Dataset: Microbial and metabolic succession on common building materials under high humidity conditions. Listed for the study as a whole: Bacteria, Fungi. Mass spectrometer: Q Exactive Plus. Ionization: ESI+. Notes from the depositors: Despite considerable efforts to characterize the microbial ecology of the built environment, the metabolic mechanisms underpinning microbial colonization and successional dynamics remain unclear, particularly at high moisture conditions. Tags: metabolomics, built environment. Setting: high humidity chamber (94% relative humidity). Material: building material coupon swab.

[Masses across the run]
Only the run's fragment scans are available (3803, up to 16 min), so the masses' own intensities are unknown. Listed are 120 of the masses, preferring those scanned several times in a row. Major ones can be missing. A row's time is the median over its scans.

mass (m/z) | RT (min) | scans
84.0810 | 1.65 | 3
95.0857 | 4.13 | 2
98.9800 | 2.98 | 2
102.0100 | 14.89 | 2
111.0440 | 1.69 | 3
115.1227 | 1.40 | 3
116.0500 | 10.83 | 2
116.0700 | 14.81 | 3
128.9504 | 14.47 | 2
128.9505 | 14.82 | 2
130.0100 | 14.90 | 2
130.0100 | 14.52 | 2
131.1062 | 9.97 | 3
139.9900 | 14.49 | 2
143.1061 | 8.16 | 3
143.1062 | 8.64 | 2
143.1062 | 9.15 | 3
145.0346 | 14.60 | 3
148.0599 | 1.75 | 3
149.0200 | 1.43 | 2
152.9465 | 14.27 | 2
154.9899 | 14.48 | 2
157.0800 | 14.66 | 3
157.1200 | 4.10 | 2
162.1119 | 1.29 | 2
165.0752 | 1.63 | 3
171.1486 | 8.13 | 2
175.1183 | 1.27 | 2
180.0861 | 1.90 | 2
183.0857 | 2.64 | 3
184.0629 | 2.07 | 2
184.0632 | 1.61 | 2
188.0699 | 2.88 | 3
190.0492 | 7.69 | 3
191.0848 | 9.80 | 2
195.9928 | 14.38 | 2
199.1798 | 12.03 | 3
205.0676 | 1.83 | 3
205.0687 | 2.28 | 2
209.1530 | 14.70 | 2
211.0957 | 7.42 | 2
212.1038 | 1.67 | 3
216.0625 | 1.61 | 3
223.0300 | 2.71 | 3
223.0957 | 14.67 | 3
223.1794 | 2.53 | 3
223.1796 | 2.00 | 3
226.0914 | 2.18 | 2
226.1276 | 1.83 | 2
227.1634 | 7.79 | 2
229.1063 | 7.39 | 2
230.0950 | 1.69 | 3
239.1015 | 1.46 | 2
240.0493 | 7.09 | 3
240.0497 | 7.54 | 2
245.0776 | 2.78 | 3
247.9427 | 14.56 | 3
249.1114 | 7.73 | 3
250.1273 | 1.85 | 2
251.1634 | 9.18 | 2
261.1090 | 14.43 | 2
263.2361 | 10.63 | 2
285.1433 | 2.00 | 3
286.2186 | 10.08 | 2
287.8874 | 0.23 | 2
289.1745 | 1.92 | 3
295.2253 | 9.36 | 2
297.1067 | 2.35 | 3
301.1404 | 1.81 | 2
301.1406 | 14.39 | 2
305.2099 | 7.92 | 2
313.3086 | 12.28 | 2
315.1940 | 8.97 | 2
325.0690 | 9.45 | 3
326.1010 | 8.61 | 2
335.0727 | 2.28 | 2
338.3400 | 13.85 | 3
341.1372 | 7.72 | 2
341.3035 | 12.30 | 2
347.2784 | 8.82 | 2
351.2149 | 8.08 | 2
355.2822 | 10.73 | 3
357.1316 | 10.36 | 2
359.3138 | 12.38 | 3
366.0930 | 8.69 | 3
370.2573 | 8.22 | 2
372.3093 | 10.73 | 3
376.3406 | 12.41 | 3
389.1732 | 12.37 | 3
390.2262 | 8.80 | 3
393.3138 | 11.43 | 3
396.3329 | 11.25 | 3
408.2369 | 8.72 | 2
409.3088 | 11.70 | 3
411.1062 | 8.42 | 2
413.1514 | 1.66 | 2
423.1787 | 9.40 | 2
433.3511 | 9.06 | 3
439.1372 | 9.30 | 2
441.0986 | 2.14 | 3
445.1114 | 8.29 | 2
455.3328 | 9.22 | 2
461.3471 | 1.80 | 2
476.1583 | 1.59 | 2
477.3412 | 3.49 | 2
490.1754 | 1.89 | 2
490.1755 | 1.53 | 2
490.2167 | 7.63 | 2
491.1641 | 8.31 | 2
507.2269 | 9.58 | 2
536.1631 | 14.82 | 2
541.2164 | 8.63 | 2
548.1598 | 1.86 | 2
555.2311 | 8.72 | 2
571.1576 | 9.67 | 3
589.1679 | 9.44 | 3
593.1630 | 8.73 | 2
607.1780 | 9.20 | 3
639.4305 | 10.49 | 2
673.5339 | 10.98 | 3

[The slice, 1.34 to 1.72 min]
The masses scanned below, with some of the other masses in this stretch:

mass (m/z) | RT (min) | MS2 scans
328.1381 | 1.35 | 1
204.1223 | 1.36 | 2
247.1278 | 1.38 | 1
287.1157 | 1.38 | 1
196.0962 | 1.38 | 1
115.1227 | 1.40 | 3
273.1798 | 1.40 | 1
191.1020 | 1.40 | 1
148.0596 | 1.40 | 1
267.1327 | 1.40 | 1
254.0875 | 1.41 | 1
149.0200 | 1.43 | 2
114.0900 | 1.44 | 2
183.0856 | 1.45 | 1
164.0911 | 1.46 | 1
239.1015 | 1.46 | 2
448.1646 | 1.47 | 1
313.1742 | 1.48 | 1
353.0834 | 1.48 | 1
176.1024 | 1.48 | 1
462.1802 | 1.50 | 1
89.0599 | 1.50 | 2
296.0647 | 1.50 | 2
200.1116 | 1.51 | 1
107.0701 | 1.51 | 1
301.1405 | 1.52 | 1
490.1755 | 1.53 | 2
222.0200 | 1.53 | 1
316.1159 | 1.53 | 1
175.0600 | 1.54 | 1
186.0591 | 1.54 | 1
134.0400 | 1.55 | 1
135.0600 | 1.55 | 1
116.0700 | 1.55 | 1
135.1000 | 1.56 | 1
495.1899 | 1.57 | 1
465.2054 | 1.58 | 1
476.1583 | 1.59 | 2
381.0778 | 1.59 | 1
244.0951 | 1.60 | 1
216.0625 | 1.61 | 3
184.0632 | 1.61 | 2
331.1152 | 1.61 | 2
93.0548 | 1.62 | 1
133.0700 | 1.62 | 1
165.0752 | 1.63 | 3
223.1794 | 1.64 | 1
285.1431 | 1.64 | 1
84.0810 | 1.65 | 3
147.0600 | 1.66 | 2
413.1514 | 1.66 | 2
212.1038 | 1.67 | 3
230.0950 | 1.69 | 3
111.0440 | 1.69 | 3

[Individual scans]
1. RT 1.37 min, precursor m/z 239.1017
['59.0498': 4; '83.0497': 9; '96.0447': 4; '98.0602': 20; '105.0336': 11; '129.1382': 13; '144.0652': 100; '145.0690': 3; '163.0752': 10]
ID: Best ion formula, uncertain: C11H15N2O4+. (p = 0.65).
Annotated peaks:
- 163.0752 C10H11O2+ (CH4N2O2 lost)
- 144.0652 C6H10NO3+ (C5H5NO lost)
- 105.0336 C7H5O+
- 98.0602 C5H8NO+
- 83.0497 C5H7O+
- 59.0498 C3H7O+
Candidates for C11H14N2O4 [M+H]+, with the chance of each:
- 2-(4-pyridin-3-yloxybutanoylamino)acetic acid, O=C(O)CNC(=O)CCCOc1cccnc1: 15%
- something else: 85%

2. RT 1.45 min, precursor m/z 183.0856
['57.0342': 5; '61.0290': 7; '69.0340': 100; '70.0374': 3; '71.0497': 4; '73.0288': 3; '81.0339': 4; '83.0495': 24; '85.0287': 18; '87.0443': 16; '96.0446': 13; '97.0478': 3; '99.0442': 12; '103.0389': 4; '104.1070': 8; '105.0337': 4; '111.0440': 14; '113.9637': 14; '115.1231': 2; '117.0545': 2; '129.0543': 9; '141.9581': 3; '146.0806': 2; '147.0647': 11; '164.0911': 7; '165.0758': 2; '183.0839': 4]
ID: C6H14O6, [M+H]+: Mannitol or an isomer (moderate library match). OCC(O)C(O)C(O)C(O)CO.
Annotated peaks:
- 165.0758 C6H13O5+ (H2O lost)
- 147.0647 C6H11O4+ (2 H2O lost)
- 129.0543 C6H9O3+ (3 H2O lost)
- 117.0545 C5H9O3+
- 111.0440 C6H7O2+
- 103.0389 C4H7O3+
- 99.0442 C5H7O2+
- 87.0443 C4H7O2+
- 85.0287 C4H5O2+
- 83.0495 C5H7O+
- 81.0339 C5H5O+
- 73.0288 C3H5O2+
- 71.0497 C4H7O+
- 69.0340 C4H5O+
- 61.0290 C2H5O2+
- 57.0342 C3H5O+

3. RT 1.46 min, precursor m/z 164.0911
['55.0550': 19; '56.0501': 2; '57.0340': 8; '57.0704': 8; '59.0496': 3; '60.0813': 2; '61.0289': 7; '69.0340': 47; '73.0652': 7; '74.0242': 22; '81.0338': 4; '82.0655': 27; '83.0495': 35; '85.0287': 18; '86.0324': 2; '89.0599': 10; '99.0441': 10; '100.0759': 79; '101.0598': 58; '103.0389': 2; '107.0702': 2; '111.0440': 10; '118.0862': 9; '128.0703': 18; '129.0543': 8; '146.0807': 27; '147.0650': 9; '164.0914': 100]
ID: Ion C6H14NO4+, likely [M+H]+ of C6H13NO4; structure open. (p = 0.94).
Annotated peaks:
- 164.0914 C6H14NO4+ precursor
- 147.0650 C6H11O4+ (NH3 lost)
- 146.0807 C6H12NO3+ (H2O lost)
- 129.0543 C6H9O3+ (H2O + NH3 lost)
- 128.0703 C6H10NO2+ (2 H2O lost)
- 118.0862 C5H12NO2+ (CH2O2 lost)
- 111.0440 C6H7O2+ (2 H2O + NH3 lost)
- 101.0598 C5H9O2+ (CH5NO2 lost)
- 100.0759 C5H10NO+ (CH2O2 + H2O lost)
- 99.0441 C5H7O2+
- 89.0599 C4H9O2+ (C2H5NO2 lost)
- 85.0287 C4H5O2+
- 83.0495 C5H7O+
- 82.0655 C5H8N+
- 81.0338 C5H5O+
- 74.0242 C2H4NO2+ (C4H10O2 lost)
- 73.0652 C4H9O+ (C2H5NO3 lost)
- 69.0340 C4H5O+
- 61.0289 C2H5O2+
- 57.0704 C4H9+
- 57.0340 C3H5O+
- 55.0550 C4H7+

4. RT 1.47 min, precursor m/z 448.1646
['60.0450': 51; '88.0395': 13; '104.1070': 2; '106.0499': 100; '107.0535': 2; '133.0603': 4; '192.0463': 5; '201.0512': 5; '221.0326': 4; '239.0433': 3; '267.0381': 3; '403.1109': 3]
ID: Low-mass fragments fit 106.0499 C3H8NO3+, 88.0395 C3H6NO2+, 60.0450 C2H6NO+.

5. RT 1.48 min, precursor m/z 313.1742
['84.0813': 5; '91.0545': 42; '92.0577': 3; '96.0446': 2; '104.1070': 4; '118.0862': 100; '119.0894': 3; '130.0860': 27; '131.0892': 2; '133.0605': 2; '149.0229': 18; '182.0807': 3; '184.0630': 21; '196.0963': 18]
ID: Formula candidates: C15H25N2O5+, score 0.72. If right, neutral C15H24N2O5, [M+H]+. Under C15H25N2O5+: assigned product ions: 196.0963 C10H14NO3+, 149.0229 C8H5O3+, 130.0860 C6H12NO2+, 118.0862 C5H12NO2+, 91.0545 C7H7+, 84.0813 C5H10N+.

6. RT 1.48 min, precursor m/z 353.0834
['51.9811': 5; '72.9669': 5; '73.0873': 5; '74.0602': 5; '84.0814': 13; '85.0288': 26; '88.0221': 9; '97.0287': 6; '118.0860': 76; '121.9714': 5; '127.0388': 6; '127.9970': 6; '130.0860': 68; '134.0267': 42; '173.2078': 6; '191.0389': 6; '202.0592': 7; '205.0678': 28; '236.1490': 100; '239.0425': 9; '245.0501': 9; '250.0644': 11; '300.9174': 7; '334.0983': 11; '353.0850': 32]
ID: Low-mass fragments fit 118.0860 C5H12NO2+, 97.0287 C5H5O2+, 85.0288 C4H5O2+, 84.0814 C5H10N+.

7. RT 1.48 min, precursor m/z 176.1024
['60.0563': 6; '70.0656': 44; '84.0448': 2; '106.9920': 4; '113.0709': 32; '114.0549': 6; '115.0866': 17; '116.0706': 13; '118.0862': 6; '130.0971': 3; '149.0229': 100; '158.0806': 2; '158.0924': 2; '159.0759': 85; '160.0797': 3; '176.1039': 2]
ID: C6H13N3O3, seen as [M+H]+; assigned to Citrulline, NC(=O)NCCCC(N)C(=O)O. (p = 0.91).
Annotated peaks:
- 176.1039 C6H14N3O3+ precursor
- 159.0759 C6H11N2O3+ (NH3 lost)
- 118.0862 C5H12NO2+ (CH2N2O lost)
- 116.0706 C5H10NO2+ (CH4N2O lost)
- 115.0866 C5H11N2O+ (CH3NO2 lost)
- 114.0549 C5H8NO2+ (CH6N2O lost)
- 113.0709 C5H9N2O+ (CH5NO2 lost)
- 70.0656 C4H8N+
Candidates for C6H13N3O3 [M+H]+, with the chance of each:
- Citrulline, NC(=O)NCCCC(N)C(=O)O: 91%
- something else: 9%

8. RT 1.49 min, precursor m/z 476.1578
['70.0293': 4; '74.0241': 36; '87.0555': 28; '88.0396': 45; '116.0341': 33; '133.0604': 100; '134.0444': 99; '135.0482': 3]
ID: Formula candidates: C21H26N5O6S+, score 0.11. Low-mass fragments fit 116.0341 C4H6NO3+, 88.0396 C3H6NO2+, 87.0555 C3H7N2O+, 74.0241 C2H4NO2+.

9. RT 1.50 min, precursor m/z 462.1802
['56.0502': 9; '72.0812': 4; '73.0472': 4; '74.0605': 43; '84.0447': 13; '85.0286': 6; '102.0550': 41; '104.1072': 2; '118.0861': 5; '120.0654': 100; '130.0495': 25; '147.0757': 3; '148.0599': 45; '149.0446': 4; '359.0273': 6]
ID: Formula candidates: C16H32NO14+, score 0.72. Low-mass fragments fit 130.0495 C5H8NO3+, 120.0654 C4H10NO3+, 118.0861 C5H12NO2+, 102.0550 C4H8NO2+, 85.0286 C4H5O2+, 84.0447 C4H6NO+, 74.0605 C3H8NO+, 56.0502 C3H6N+.

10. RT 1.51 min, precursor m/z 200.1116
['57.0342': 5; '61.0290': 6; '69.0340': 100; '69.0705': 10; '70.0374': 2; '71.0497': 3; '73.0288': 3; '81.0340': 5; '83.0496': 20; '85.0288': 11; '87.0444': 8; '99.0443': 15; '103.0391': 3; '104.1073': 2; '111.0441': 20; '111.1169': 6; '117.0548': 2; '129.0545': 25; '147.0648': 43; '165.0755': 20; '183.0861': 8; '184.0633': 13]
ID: Appears at about the same time as scan 2, and together they fit one molecule, C6H14O6, as [M+H]+ there and [M+NH4]+ here. Tentative: Mannitol (C6H14O6, [M+NH4]+), OC(C(O)CO)C(O)C(O)CO, or a close isomer.
Annotated peaks:
- 183.0861 C6H15O6+ (NH3 lost)
- 165.0755 C6H13O5+ (H2O + NH3 lost)
- 147.0648 C6H11O4+ (2 H2O + NH3 lost)
- 129.0545 C6H9O3+
- 117.0548 C5H9O3+
- 111.0441 C6H7O2+
- 103.0391 C4H7O3+
- 99.0443 C5H7O2+
- 87.0444 C4H7O2+
- 85.0288 C4H5O2+
- 83.0496 C5H7O+
- 81.0340 C5H5O+
- 73.0288 C3H5O2+
- 71.0497 C4H7O+
- 69.0340 C4H5O+
- 61.0290 C2H5O2+
- 57.0342 C3H5O+

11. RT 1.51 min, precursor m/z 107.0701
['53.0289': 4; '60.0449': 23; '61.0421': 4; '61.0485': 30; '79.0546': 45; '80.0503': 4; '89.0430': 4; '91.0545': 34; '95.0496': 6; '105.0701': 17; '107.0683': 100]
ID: Low-mass fragments fit 60.0449 C2H6NO+.

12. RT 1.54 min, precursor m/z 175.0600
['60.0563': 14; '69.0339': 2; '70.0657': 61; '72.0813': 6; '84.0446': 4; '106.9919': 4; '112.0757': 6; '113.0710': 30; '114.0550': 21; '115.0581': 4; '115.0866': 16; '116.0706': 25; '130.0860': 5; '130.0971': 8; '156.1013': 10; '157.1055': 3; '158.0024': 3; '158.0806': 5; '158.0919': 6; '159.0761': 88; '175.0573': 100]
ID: Low-mass fragments fit 114.0550 C5H8NO2+, 112.0757 C6H10NO+, 70.0657 C4H8N+.

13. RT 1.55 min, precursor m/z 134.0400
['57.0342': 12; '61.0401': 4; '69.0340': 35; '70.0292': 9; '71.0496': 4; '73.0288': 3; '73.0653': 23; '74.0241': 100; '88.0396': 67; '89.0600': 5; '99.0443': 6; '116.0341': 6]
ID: Low-mass fragments fit 73.0653 C4H9O+, 70.0292 C3H4NO+, 57.0342 C3H5O+.

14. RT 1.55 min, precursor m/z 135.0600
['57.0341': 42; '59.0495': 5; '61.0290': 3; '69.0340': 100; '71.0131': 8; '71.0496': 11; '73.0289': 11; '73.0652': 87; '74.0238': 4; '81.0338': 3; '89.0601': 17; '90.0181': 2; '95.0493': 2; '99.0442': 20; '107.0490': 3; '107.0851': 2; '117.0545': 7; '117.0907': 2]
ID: Low-mass fragments fit 73.0652 C4H9O+, 71.0496 C4H7O+, 59.0495 C3H7O+, 57.0341 C3H5O+.

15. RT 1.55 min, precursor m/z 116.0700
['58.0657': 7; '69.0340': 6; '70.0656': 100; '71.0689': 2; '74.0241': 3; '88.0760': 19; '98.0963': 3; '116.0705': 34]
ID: Ion formula C5H10NO2+; adduct and structure open. (p = 1.00).
Annotated peaks:
- 116.0705 C5H10NO2+ precursor
- 88.0760 C4H10NO+ (CO lost)
- 70.0656 C4H8N+ (CH2O2 lost)
- 69.0340 C4H5O+ (CH5NO lost)
- 58.0657 C3H8N+ (C2H2O2 lost)

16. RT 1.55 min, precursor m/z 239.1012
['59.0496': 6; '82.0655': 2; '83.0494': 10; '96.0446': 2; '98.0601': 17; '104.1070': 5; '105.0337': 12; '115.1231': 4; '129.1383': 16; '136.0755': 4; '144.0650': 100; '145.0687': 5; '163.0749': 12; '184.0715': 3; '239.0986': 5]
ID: Best ion formula, uncertain: C11H15N2O4+. (p = 0.65).
Annotated peaks:
- 163.0749 C10H11O2+ (CH4N2O2 lost)
- 144.0650 C6H10NO3+ (C5H5NO lost)
- 136.0755 C8H10NO+
- 105.0337 C7H5O+
- 98.0601 C5H8NO+
- 83.0494 C5H7O+
- 59.0496 C3H7O+
Candidates for C11H14N2O4 [M+H]+, with the chance of each:
- 2-(4-pyridin-3-yloxybutanoylamino)acetic acid, O=C(O)CNC(=O)CCCOc1cccnc1: 15%
- something else: 85%

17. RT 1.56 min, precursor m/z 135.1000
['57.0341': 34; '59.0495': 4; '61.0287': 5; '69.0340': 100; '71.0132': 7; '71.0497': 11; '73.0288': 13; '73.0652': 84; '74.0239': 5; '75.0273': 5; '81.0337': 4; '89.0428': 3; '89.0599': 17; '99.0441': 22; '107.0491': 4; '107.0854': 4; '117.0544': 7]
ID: Low-mass fragments fit 89.0599 C4H9O2+, 73.0652 C4H9O+.

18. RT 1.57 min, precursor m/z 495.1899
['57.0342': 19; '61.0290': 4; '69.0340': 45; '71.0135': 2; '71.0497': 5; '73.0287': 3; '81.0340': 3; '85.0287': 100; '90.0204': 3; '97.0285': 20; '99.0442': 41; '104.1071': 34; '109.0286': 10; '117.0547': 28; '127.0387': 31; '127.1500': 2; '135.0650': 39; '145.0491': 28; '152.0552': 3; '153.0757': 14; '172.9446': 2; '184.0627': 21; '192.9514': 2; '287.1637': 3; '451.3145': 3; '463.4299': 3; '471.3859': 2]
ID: Formula candidates: C30H27N2O5+, score 0.09. Low-mass fragments fit 117.0547 C5H9O3+, 109.0286 C6H5O2+, 104.1071 C5H14NO+, 99.0442 C5H7O2+, 97.0285 C5H5O2+, 85.0287 C4H5O2+, 69.0340 C4H5O+, 57.0342 C3H5O+.

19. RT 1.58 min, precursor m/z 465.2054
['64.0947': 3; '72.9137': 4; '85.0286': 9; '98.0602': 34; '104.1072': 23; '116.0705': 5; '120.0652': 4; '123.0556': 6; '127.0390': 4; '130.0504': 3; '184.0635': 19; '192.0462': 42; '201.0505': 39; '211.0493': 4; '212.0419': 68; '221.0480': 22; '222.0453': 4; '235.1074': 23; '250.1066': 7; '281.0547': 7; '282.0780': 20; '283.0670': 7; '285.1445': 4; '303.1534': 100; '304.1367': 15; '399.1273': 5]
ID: Best ion formula, uncertain: C19H33N2O11+. (p = 0.51).
Annotated peaks:
- 303.1534 C13H23N2O6+
- 285.1445 C13H21N2O5+
- 283.0670 C9H15O10+
- 250.1066 C13H16NO4+
- 235.1074 C12H15N2O3+
- 212.0419 C8H8N2O5+•
- 201.0505 C7H9N2O5+
- 184.0635 C11H8N2O+•
- 123.0556 C6H7N2O+
- 120.0652 C4H10NO3+
- 116.0705 C5H10NO2+
- 104.1072 C5H14NO+
- 98.0602 C5H8NO+
- 85.0286 C4H5O2+

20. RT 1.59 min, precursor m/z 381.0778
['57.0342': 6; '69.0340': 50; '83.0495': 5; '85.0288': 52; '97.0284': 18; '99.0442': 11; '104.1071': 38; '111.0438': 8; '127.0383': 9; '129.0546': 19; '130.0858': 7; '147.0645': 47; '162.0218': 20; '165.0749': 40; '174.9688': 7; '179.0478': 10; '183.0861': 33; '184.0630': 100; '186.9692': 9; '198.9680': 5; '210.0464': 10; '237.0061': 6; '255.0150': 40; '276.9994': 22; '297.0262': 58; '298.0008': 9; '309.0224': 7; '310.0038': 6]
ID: Formula candidates: C13H21N2O7S2+, score 0.12. Low-mass fragments fit 129.0546 C6H9O3+, 104.1071 C5H14NO+, 99.0442 C5H7O2+, 97.0284 C5H5O2+, 85.0288 C4H5O2+, 83.0495 C5H7O+, 69.0340 C4H5O+, 57.0342 C3H5O+.

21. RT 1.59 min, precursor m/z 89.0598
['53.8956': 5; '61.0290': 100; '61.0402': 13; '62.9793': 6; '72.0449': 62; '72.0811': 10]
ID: Tentatively Ethyl acetate, CCOC(C)=O (C4H8O2, [M+H]+). This scan alone may not settle the call. (p = 0.67).
Annotated peaks:
- 61.0290 C2H5O2+ (C2H4 lost)
Candidates for C4H8O2 [M+H]+, with the chance of each:
- Ethyl acetate, CCOC(C)=O: 67%
- something else: 33%

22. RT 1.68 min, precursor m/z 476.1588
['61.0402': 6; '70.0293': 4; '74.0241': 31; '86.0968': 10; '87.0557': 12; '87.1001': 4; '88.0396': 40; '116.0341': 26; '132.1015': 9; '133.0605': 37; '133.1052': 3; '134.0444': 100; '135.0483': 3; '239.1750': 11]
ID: Low-mass fragments fit 116.0341 C4H6NO3+, 88.0396 C3H6NO2+, 87.0557 C3H7N2O+, 86.0968 C5H12N+, 74.0241 C2H4NO2+.

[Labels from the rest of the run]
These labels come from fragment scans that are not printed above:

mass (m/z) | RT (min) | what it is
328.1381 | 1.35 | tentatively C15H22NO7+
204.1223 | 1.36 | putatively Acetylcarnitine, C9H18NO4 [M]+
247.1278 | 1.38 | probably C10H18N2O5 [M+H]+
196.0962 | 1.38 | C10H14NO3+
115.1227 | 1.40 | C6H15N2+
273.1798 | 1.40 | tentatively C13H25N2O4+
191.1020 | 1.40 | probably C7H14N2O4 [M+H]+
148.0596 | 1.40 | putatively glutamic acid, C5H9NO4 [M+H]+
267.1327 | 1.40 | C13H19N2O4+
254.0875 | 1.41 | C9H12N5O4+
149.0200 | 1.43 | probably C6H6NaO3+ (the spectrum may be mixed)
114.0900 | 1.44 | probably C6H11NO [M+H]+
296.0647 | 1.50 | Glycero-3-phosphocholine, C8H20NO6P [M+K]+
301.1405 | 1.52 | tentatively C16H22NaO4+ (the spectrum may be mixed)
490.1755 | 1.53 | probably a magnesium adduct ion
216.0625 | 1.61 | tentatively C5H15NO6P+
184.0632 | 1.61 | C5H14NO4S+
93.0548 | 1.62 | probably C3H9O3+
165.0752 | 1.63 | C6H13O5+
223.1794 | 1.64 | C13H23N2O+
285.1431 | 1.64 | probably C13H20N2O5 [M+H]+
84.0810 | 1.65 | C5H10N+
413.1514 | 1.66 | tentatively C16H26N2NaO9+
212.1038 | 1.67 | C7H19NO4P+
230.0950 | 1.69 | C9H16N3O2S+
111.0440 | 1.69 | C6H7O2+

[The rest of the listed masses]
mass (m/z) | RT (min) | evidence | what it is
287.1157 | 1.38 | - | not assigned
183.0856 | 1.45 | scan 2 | tentatively Mannitol or an isomer, C6H14O6 [M+H]+
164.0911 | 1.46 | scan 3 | probably C6H13NO4 [M+H]+
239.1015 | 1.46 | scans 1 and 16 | tentatively C11H15N2O4+
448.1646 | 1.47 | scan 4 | not assigned
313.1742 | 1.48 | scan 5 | not assigned
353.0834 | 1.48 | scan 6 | not assigned
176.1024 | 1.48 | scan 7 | Citrulline, C6H13N3O3 [M+H]+
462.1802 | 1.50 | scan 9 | not assigned
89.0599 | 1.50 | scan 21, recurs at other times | tentatively Ethyl acetate, C4H8O2 [M+H]+, usually a lab contaminant (perhaps background, or a peak's tail)
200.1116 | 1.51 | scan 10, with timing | probably [M+NH4]+ of the molecule that gives 183.0856 (tentatively Mannitol or an isomer)
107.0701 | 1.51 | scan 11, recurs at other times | not assigned (perhaps background, or a peak's tail)
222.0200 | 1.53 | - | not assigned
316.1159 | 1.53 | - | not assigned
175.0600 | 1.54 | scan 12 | not assigned
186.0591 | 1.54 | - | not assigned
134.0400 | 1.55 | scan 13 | not assigned
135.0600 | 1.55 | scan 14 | not assigned
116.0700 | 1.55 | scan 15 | C5H10NO2+
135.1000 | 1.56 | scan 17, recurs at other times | not assigned (perhaps background, or a peak's tail)
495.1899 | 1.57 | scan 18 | not assigned
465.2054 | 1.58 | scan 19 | tentatively C19H33N2O11+
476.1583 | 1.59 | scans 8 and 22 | not assigned
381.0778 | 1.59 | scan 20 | not assigned
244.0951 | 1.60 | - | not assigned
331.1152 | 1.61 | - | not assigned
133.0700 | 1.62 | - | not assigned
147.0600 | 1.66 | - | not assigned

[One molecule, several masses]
- At 1.45 min, 2 masses probably come from one molecule, tentatively Mannitol or an isomer (C6H14O6): 183.0856 [M+H]+ and 200.1116 [M+NH4]+.